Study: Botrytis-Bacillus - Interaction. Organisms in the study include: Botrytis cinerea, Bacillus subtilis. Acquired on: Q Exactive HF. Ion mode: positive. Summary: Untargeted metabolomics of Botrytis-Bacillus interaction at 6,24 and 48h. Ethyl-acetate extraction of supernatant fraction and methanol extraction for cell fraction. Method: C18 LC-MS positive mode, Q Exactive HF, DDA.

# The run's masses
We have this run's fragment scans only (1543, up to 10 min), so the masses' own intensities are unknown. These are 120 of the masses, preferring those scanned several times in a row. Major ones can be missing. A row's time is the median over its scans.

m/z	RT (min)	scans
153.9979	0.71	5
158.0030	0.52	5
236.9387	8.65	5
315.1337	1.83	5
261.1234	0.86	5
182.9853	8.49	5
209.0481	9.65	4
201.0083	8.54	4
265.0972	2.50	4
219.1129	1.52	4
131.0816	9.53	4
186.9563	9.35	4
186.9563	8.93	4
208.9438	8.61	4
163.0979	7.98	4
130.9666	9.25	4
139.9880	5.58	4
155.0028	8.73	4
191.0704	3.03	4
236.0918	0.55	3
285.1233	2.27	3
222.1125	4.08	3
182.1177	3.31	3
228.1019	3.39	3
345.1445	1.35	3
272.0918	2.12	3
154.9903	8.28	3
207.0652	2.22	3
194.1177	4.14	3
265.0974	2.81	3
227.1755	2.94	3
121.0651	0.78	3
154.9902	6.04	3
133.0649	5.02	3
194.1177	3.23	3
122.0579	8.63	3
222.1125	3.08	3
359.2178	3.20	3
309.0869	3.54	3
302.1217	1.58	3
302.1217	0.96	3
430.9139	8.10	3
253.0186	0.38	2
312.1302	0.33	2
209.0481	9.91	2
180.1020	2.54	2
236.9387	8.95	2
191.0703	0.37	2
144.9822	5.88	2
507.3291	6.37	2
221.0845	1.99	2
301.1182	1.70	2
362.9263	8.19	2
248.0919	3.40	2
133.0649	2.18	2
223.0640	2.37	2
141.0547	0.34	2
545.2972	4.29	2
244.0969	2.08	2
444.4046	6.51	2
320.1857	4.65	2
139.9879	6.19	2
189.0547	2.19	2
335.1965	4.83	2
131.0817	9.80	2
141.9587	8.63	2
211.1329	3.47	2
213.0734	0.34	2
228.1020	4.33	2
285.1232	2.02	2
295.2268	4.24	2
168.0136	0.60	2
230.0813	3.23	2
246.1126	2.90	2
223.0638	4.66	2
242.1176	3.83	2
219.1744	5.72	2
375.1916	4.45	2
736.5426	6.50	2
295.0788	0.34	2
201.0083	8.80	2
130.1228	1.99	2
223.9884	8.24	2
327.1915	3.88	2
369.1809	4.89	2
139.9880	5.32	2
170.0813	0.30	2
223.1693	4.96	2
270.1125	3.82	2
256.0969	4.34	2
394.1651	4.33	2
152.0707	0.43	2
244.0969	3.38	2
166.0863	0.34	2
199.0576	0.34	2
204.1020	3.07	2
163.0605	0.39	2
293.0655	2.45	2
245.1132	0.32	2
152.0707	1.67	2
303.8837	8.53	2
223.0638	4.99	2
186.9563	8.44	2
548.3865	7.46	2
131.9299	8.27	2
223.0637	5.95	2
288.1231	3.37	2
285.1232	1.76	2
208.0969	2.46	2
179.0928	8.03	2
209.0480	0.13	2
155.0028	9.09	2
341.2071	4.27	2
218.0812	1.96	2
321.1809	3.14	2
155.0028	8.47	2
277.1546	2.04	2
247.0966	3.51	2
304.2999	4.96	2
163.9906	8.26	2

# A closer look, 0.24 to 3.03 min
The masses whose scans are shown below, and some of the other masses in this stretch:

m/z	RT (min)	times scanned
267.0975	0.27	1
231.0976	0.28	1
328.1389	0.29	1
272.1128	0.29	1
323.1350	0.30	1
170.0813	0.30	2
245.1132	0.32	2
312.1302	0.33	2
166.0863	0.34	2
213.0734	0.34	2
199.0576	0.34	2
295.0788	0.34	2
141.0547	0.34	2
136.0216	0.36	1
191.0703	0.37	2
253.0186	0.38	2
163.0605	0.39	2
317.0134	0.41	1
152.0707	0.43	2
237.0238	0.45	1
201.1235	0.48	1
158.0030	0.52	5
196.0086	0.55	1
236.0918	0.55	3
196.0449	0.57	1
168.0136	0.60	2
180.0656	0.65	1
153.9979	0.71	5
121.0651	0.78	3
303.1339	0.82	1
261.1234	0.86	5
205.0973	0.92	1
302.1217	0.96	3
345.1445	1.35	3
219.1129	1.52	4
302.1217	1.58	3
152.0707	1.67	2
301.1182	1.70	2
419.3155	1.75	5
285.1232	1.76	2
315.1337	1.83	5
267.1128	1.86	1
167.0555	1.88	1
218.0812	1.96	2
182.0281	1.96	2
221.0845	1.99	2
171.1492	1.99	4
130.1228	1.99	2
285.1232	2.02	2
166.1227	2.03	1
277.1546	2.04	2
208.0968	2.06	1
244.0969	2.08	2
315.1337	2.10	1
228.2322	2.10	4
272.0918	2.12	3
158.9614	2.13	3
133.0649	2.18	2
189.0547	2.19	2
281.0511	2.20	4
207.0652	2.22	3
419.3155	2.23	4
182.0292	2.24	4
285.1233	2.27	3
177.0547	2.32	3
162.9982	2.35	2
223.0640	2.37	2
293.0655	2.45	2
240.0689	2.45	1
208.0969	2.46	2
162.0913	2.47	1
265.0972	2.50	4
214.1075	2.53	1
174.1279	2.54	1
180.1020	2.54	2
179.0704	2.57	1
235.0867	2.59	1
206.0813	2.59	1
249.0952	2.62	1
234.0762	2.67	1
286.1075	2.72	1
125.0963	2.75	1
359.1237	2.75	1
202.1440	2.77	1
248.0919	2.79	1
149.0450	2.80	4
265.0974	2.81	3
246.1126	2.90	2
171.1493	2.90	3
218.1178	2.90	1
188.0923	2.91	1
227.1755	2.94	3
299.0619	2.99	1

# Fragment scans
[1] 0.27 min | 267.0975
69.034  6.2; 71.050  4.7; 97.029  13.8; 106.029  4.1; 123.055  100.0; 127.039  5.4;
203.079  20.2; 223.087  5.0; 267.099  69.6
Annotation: Ion C12H15N2O5+, likely [M]+ of C12H15N2O5; structure open. (p = 0.86).
Peaks: m/z 69.034 C4H5O+; m/z 71.050 C4H7O+; m/z 97.029 C5H5O2+; m/z 106.029 C6H4NO+; m/z 123.055 C6H7N2O+; m/z 127.039 C6H7O3+; m/z 267.099 C12H15N2O5+ precursor

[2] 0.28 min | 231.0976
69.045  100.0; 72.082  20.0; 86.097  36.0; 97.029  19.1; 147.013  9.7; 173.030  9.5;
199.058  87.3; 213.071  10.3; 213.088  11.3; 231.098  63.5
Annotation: Ion C9H15N2O5+, likely [M+H]+ of C9H14N2O5; structure open. (p = 0.83).
Peaks: m/z 69.045 C3H5N2+; m/z 72.082 C4H10N+; m/z 86.097 C5H12N+; m/z 97.029 C5H5O2+; m/z 213.088 C9H13N2O4+; m/z 231.098 C9H15N2O5+ precursor
Ranked candidates for C9H14N2O5 [M+H]+: 10% 2-(hydroxymethyl)-6-imidazol-1-yloxane-3,4,5-triol, OCC1OC(n2ccnc2)C(O)C(O)C1O; 5% 2-(hydroxymethyl)-6-pyrazol-1-yloxane-3,4,5-triol, OCC1OC(n2cccn2)C(O)C(O)C1O; 3% OC1OC(Cn2ccnc2)C(O)C(O)C1O (in silico); 82% not listed

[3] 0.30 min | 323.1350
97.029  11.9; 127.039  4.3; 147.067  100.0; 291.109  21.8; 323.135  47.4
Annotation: Tentative composition C14H19N4O5+. (p = 0.65).
Peaks: m/z 97.029 C5H5O2+; m/z 127.039 C6H7O3+; m/z 147.067 C7H7N4+; m/z 291.109 C13H15N4O4+; m/z 323.135 C14H19N4O5+ precursor

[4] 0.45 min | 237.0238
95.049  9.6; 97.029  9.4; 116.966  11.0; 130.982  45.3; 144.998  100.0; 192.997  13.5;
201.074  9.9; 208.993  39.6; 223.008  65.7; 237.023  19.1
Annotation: Mass differences fit C2H4 to 208.993. By mass alone: 95.049 C6H7O+.

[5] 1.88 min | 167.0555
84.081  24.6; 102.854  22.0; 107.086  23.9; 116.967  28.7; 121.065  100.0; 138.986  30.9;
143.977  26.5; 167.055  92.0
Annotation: Reads as inorganic or metal-containing ion. This scan alone may not settle the call. (p = 0.78)

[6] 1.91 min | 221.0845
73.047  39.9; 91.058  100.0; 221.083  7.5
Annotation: Reads as metal adduct ion. This scan alone may not settle the call. (p = 0.95)

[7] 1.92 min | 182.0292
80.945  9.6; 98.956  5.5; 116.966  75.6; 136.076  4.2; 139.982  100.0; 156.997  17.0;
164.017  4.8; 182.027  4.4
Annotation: Reads as inorganic or metal-containing ion. (p = 0.80)

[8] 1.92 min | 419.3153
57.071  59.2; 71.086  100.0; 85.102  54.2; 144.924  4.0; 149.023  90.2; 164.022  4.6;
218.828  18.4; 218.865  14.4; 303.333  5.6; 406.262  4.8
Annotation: Ion C26H43O4+, likely [M+H]+ of C26H42O4; structure open. (p = 0.96). Class: Benzene and substituted derivatives.
Peaks: m/z 57.071 C4H9+; m/z 71.086 C5H11+; m/z 85.102 C6H13+; m/z 149.023 C8H5O3+

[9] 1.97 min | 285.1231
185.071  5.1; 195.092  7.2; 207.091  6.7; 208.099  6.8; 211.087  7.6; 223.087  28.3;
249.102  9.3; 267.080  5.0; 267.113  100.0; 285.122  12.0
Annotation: [M+H]+ of C16H16N2O3; a weak lead is Fusarindole D, O=C(CCC(O)CO)c1nccc2c1[nH]c1ccccc12 or something close to it. (p = 0.51). Class: Harmala alkaloids.
Peaks: m/z 185.071 C11H9N2O+; m/z 195.092 C13H11N2+; m/z 207.091 C14H11N2+; m/z 211.087 C13H11N2O+; m/z 223.087 C14H11N2O+; m/z 249.102 C16H13N2O+; m/z 267.113 C16H15N2O2+; m/z 285.122 C16H17N2O3+ precursor
Ranked candidates for C16H16N2O3 [M+H]+: 31% Fusarindole D, O=C(CCC(O)CO)c1nccc2c1[nH]c1ccccc12; 8% Fusarindole E, O=C(c1nccc2c1[nH]c1ccccc12)C(O)CCCO; 3% CC(O)C(O)CC(=O)c1nccc2c1[nH]c1ccccc12 (in silico); 58% not listed

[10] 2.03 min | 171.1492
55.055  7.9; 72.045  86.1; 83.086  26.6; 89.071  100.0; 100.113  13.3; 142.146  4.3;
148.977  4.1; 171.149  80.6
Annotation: Ion C9H19N2O+, likely [M+H]+ of C9H18N2O; structure open. (p = 0.90).
Peaks: m/z 55.055 C4H7+; m/z 72.045 C3H6NO+; m/z 83.086 C6H11+; m/z 89.071 C3H9N2O+; m/z 100.113 C6H14N+; m/z 171.149 C9H19N2O+ precursor
Ranked candidates for C9H18N2O [M+H]+: 28% 3-Cyclohexyl-1,1-dimethylurea, CN(C)C(=O)NC1CCCCC1; 72% not listed

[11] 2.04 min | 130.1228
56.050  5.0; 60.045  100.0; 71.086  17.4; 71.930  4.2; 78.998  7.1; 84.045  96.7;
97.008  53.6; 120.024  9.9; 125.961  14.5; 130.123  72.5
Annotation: Ion C7H16NO+, likely [M+H]+ of C7H15NO; structure open.

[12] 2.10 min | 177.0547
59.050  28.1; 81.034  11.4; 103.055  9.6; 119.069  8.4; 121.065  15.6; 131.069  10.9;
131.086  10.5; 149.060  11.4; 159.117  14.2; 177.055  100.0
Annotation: Ion C10H9O3+, likely [M+H]+ of C10H8O3; structure open.

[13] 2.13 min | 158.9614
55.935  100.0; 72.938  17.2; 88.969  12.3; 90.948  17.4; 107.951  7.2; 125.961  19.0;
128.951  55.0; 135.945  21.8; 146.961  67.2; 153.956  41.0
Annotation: Reads as salt cluster ion. (p = 0.80)

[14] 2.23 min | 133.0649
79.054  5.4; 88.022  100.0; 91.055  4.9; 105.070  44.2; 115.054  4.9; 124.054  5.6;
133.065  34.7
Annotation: The ion is C9H9O+. Much of the strong signal is not assigned to this ion.

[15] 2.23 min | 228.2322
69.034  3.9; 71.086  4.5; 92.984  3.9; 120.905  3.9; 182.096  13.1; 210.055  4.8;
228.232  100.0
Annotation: The ion is C14H30NO+. This scan alone may not settle the call.

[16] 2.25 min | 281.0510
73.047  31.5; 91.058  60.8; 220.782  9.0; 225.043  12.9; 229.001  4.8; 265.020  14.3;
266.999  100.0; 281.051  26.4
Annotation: Reads as siloxane background ion. (p = 0.95)

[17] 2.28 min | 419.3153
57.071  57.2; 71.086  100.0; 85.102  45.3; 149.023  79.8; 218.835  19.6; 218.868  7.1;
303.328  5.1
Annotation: Ion C26H43O4+, likely [M+H]+ of C26H42O4; structure open. (p = 0.97). Class: Benzene and substituted derivatives.
Peaks: m/z 57.071 C4H9+; m/z 71.086 C5H11+; m/z 85.102 C6H13+; m/z 149.023 C8H5O3+

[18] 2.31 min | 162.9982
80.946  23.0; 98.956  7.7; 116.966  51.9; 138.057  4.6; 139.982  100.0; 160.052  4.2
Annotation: Reads as inorganic or metal-containing ion. (p = 0.80)

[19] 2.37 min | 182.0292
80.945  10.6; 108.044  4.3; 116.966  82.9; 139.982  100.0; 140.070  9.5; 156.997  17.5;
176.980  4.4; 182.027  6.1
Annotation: Reads as inorganic or metal-containing ion. (p = 0.80)

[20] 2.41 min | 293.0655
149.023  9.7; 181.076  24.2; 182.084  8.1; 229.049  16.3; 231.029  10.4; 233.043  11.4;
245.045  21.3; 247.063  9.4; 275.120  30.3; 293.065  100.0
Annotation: The ion is C14H13O7+. This scan alone may not settle the call.

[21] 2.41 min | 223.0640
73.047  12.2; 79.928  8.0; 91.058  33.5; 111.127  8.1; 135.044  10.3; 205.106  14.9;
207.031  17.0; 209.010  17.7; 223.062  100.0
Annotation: Reads as metal adduct ion. This scan alone may not settle the call. (p = 0.82)

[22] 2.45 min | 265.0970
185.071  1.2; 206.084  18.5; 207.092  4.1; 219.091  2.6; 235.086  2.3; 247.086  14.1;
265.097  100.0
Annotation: Likely Perlolyrine, OCc1ccc(-c2nccc3c2[nH]c2ccccc23)o1 (C16H12N2O2, [M+H]+). (p = 0.73).
Peaks: m/z 185.071 C11H9N2O+; m/z 206.084 C14H10N2+•; m/z 207.092 C14H11N2+; m/z 219.091 C15H11N2+; m/z 235.086 C15H11N2O+; m/z 247.086 C16H11N2O+; m/z 265.097 C16H13N2O2+ precursor
Ranked candidates for C16H12N2O2 [M+H]+: 73% Perlolyrine, OCc1ccc(-c2nccc3c2[nH]c2ccccc23)o1; 27% not listed

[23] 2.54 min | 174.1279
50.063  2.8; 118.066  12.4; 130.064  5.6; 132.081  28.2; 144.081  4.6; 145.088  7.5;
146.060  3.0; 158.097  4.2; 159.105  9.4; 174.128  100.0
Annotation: Likely 2,2,4-Trimethyl-1,2-dihydroquinoline, CC1=CC(C)(C)Nc2ccccc21 (C12H15N, [M+H]+). (p = 0.85). Class: Quinolines and derivatives.
Peaks: m/z 118.066 C8H8N+; m/z 130.064 C9H8N+; m/z 132.081 C9H10N+; m/z 144.081 C10H10N+; m/z 145.088 C10H11N+•; m/z 158.097 C11H12N+; m/z 159.105 C11H13N+•; m/z 174.128 C12H16N+ precursor
Ranked candidates for C12H15N [M+H]+: 85% 2,2,4-Trimethyl-1,2-dihydroquinoline, CC1=CC(C)(C)Nc2ccccc21; 15% not listed

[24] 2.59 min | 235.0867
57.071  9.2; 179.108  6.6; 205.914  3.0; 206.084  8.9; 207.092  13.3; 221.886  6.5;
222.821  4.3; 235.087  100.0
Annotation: The ion is C15H11N2O+.

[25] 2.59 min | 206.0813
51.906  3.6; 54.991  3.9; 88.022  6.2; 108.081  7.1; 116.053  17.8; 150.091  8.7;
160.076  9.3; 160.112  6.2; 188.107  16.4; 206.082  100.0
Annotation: Tentative composition C11H12NO3+.

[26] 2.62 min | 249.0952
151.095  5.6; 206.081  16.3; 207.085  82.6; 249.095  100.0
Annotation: The ion is C13H14NO4+. What was isolated is the M+1 isotope of that ion.

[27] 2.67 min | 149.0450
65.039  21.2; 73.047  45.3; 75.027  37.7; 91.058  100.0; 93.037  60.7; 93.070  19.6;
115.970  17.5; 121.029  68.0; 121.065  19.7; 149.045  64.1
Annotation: No confident match or formula.

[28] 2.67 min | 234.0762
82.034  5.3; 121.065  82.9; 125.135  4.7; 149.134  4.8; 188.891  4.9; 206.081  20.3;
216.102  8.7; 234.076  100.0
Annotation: Ion C12H12NO4+, likely [M+H]+ of C12H11NO4; structure open. (p = 0.80).
Peaks: m/z 121.065 C8H9O+; m/z 206.081 C11H12NO3+; m/z 234.076 C12H12NO4+ precursor

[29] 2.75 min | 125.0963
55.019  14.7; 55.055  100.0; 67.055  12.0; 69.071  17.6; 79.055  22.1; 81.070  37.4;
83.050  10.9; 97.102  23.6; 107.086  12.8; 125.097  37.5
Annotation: Ion C8H13O+, likely [M+H]+ of C8H12O; structure open. (p = 0.78).
Peaks: m/z 55.019 C3H3O+; m/z 55.055 C4H7+; m/z 67.055 C5H7+; m/z 69.071 C5H9+; m/z 79.055 C6H7+; m/z 81.070 C6H9+; m/z 83.050 C5H7O+; m/z 97.102 C7H13+; m/z 107.086 C8H11+; m/z 125.097 C8H13O+ precursor

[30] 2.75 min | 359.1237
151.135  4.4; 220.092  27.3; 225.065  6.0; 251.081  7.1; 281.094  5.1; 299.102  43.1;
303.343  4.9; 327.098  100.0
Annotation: Mass differences fit CH4O to 327.098, C2H4O2 to 299.102.

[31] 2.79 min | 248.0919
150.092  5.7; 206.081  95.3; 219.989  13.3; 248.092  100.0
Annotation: Tentative composition C13H14NO4+. (p = 0.51).
Peaks: m/z 150.092 C9H12NO+; m/z 206.081 C11H12NO3+; m/z 248.092 C13H14NO4+ precursor

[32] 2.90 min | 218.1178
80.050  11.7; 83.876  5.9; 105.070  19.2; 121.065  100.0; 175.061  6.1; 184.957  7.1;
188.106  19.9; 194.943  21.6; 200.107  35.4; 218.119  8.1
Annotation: Ion C13H16NO2+, likely [M+H]+ of C13H15NO2; structure open. (p = 0.88).
Peaks: m/z 80.050 C5H6N+; m/z 105.070 C8H9+; m/z 121.065 C8H9O+; m/z 188.106 C12H14NO+; m/z 200.107 C13H14NO+; m/z 218.119 C13H16NO2+ precursor
Ranked candidates for C13H15NO2 [M+H]+: 14% OCc1cccn1CCc1ccc(O)cc1 (in silico); 5% [4-[[3-(hydroxymethyl)pyrrol-1-yl]methyl]phenyl]methanol, OCc1ccc(Cn2ccc(CO)c2)cc1; 81% not listed

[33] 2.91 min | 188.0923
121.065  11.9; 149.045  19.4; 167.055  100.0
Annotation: Reads as siloxane background ion. (p = 0.95)

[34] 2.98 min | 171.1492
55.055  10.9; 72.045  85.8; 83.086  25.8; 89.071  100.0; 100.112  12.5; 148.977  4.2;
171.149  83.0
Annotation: Ion C9H19N2O+, likely [M+H]+ of C9H18N2O; structure open. (p = 0.90).
Peaks: m/z 55.055 C4H7+; m/z 72.045 C3H6NO+; m/z 83.086 C6H11+; m/z 89.071 C3H9N2O+; m/z 100.112 C6H14N+; m/z 171.149 C9H19N2O+ precursor
Ranked candidates for C9H18N2O [M+H]+: 28% 3-Cyclohexyl-1,1-dimethylurea, CN(C)C(=O)NC1CCCCC1; 72% not listed

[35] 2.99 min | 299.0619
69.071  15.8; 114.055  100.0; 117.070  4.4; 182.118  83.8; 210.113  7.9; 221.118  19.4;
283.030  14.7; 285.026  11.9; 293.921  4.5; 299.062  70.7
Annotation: Tentative composition C12H16N2O3PS+. This scan alone may not settle the call.

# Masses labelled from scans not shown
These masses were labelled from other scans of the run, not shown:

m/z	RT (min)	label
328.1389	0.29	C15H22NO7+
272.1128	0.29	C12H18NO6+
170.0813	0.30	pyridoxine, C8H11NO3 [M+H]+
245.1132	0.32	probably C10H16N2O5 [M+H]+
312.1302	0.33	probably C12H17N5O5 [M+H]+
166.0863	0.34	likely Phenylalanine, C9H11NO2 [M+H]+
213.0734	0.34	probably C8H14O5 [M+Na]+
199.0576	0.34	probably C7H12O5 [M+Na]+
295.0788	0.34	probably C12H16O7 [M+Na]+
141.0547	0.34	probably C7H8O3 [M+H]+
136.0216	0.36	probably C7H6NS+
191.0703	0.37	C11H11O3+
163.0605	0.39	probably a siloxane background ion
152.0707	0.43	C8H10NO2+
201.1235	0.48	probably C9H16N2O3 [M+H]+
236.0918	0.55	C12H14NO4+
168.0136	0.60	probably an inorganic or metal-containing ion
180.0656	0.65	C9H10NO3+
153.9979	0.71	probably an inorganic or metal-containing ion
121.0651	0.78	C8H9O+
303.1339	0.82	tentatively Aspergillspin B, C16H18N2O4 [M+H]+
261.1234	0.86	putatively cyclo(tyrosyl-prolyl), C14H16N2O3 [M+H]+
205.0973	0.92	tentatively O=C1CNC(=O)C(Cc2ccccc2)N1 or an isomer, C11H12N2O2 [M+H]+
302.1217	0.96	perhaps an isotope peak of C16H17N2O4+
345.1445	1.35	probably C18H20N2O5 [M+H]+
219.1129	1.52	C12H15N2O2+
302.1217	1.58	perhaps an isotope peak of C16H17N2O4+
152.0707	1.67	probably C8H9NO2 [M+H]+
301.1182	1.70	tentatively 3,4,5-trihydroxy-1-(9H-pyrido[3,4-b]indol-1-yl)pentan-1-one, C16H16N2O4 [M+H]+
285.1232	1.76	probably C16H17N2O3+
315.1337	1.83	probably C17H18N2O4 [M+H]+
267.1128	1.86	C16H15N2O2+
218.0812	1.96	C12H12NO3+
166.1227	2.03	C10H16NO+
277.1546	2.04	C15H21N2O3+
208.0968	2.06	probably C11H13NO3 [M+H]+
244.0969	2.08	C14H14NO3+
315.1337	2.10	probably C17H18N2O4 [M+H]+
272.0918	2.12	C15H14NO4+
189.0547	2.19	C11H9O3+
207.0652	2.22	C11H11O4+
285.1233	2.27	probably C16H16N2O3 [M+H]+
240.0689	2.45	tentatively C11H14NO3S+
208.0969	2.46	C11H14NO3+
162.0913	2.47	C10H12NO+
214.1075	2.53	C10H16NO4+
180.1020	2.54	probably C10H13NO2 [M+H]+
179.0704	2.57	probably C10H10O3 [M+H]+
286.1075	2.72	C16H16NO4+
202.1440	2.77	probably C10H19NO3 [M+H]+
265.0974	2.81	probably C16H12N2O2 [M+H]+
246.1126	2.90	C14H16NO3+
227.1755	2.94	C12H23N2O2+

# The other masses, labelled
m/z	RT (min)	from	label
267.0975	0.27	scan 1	probably C12H15N2O5 [M]+
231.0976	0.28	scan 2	probably C9H14N2O5 [M+H]+
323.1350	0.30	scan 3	tentatively C14H19N4O5+
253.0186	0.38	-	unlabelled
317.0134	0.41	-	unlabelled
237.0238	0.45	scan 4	unlabelled
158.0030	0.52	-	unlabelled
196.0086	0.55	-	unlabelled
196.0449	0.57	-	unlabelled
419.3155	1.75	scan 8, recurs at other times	probably C26H42O4 [M+H]+ (perhaps background, or a peak's tail)
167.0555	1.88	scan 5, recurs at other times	probably an inorganic or metal-containing ion (perhaps background, or a peak's tail)
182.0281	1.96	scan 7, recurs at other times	probably an inorganic or metal-containing ion (perhaps background, or a peak's tail)
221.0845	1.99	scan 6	probably a metal adduct ion
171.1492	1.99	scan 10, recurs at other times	probably C9H18N2O [M+H]+ (perhaps background, or a peak's tail)
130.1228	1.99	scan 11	probably C7H15NO [M+H]+
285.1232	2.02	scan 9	tentatively Fusarindole D or an isomer, C16H16N2O3 [M+H]+
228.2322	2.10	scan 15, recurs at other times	probably C14H30NO+ (perhaps background, or a peak's tail)
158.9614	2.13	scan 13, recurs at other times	probably a salt cluster ion (perhaps background, or a peak's tail)
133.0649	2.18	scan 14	probably C9H9O+ (the spectrum may be mixed)
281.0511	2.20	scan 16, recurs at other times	probably a siloxane background ion (perhaps background, or a peak's tail)
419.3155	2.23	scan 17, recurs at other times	probably C26H42O4 [M+H]+ (perhaps background, or a peak's tail)
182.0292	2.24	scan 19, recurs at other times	probably an inorganic or metal-containing ion (perhaps background, or a peak's tail)
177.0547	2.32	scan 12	probably C10H8O3 [M+H]+
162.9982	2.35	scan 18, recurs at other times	probably an inorganic or metal-containing ion (perhaps background, or a peak's tail)
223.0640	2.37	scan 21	probably a metal adduct ion
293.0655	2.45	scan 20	probably C14H13O7+
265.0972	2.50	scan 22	likely Perlolyrine, C16H12N2O2 [M+H]+
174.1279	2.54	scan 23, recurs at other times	likely 2,2,4-Trimethyl-1,2-dihydroquinoline, C12H15N [M+H]+, usually a lab contaminant (perhaps background, or a peak's tail)
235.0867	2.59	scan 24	probably C15H11N2O+
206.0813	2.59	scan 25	tentatively C11H12NO3+
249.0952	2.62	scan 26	perhaps an isotope peak of C13H14NO4+
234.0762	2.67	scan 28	probably C12H11NO4 [M+H]+
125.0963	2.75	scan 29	probably C8H12O [M+H]+
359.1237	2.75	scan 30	unlabelled
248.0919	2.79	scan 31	tentatively C13H14NO4+
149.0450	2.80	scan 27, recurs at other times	unlabelled (perhaps background, or a peak's tail)
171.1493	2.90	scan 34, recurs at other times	probably C9H18N2O [M+H]+ (perhaps background, or a peak's tail)
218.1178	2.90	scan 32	probably C13H15NO2 [M+H]+
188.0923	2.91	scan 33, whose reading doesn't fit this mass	unlabelled
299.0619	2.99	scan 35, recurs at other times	tentatively C12H16N2O3PS+ (perhaps background, or a peak's tail)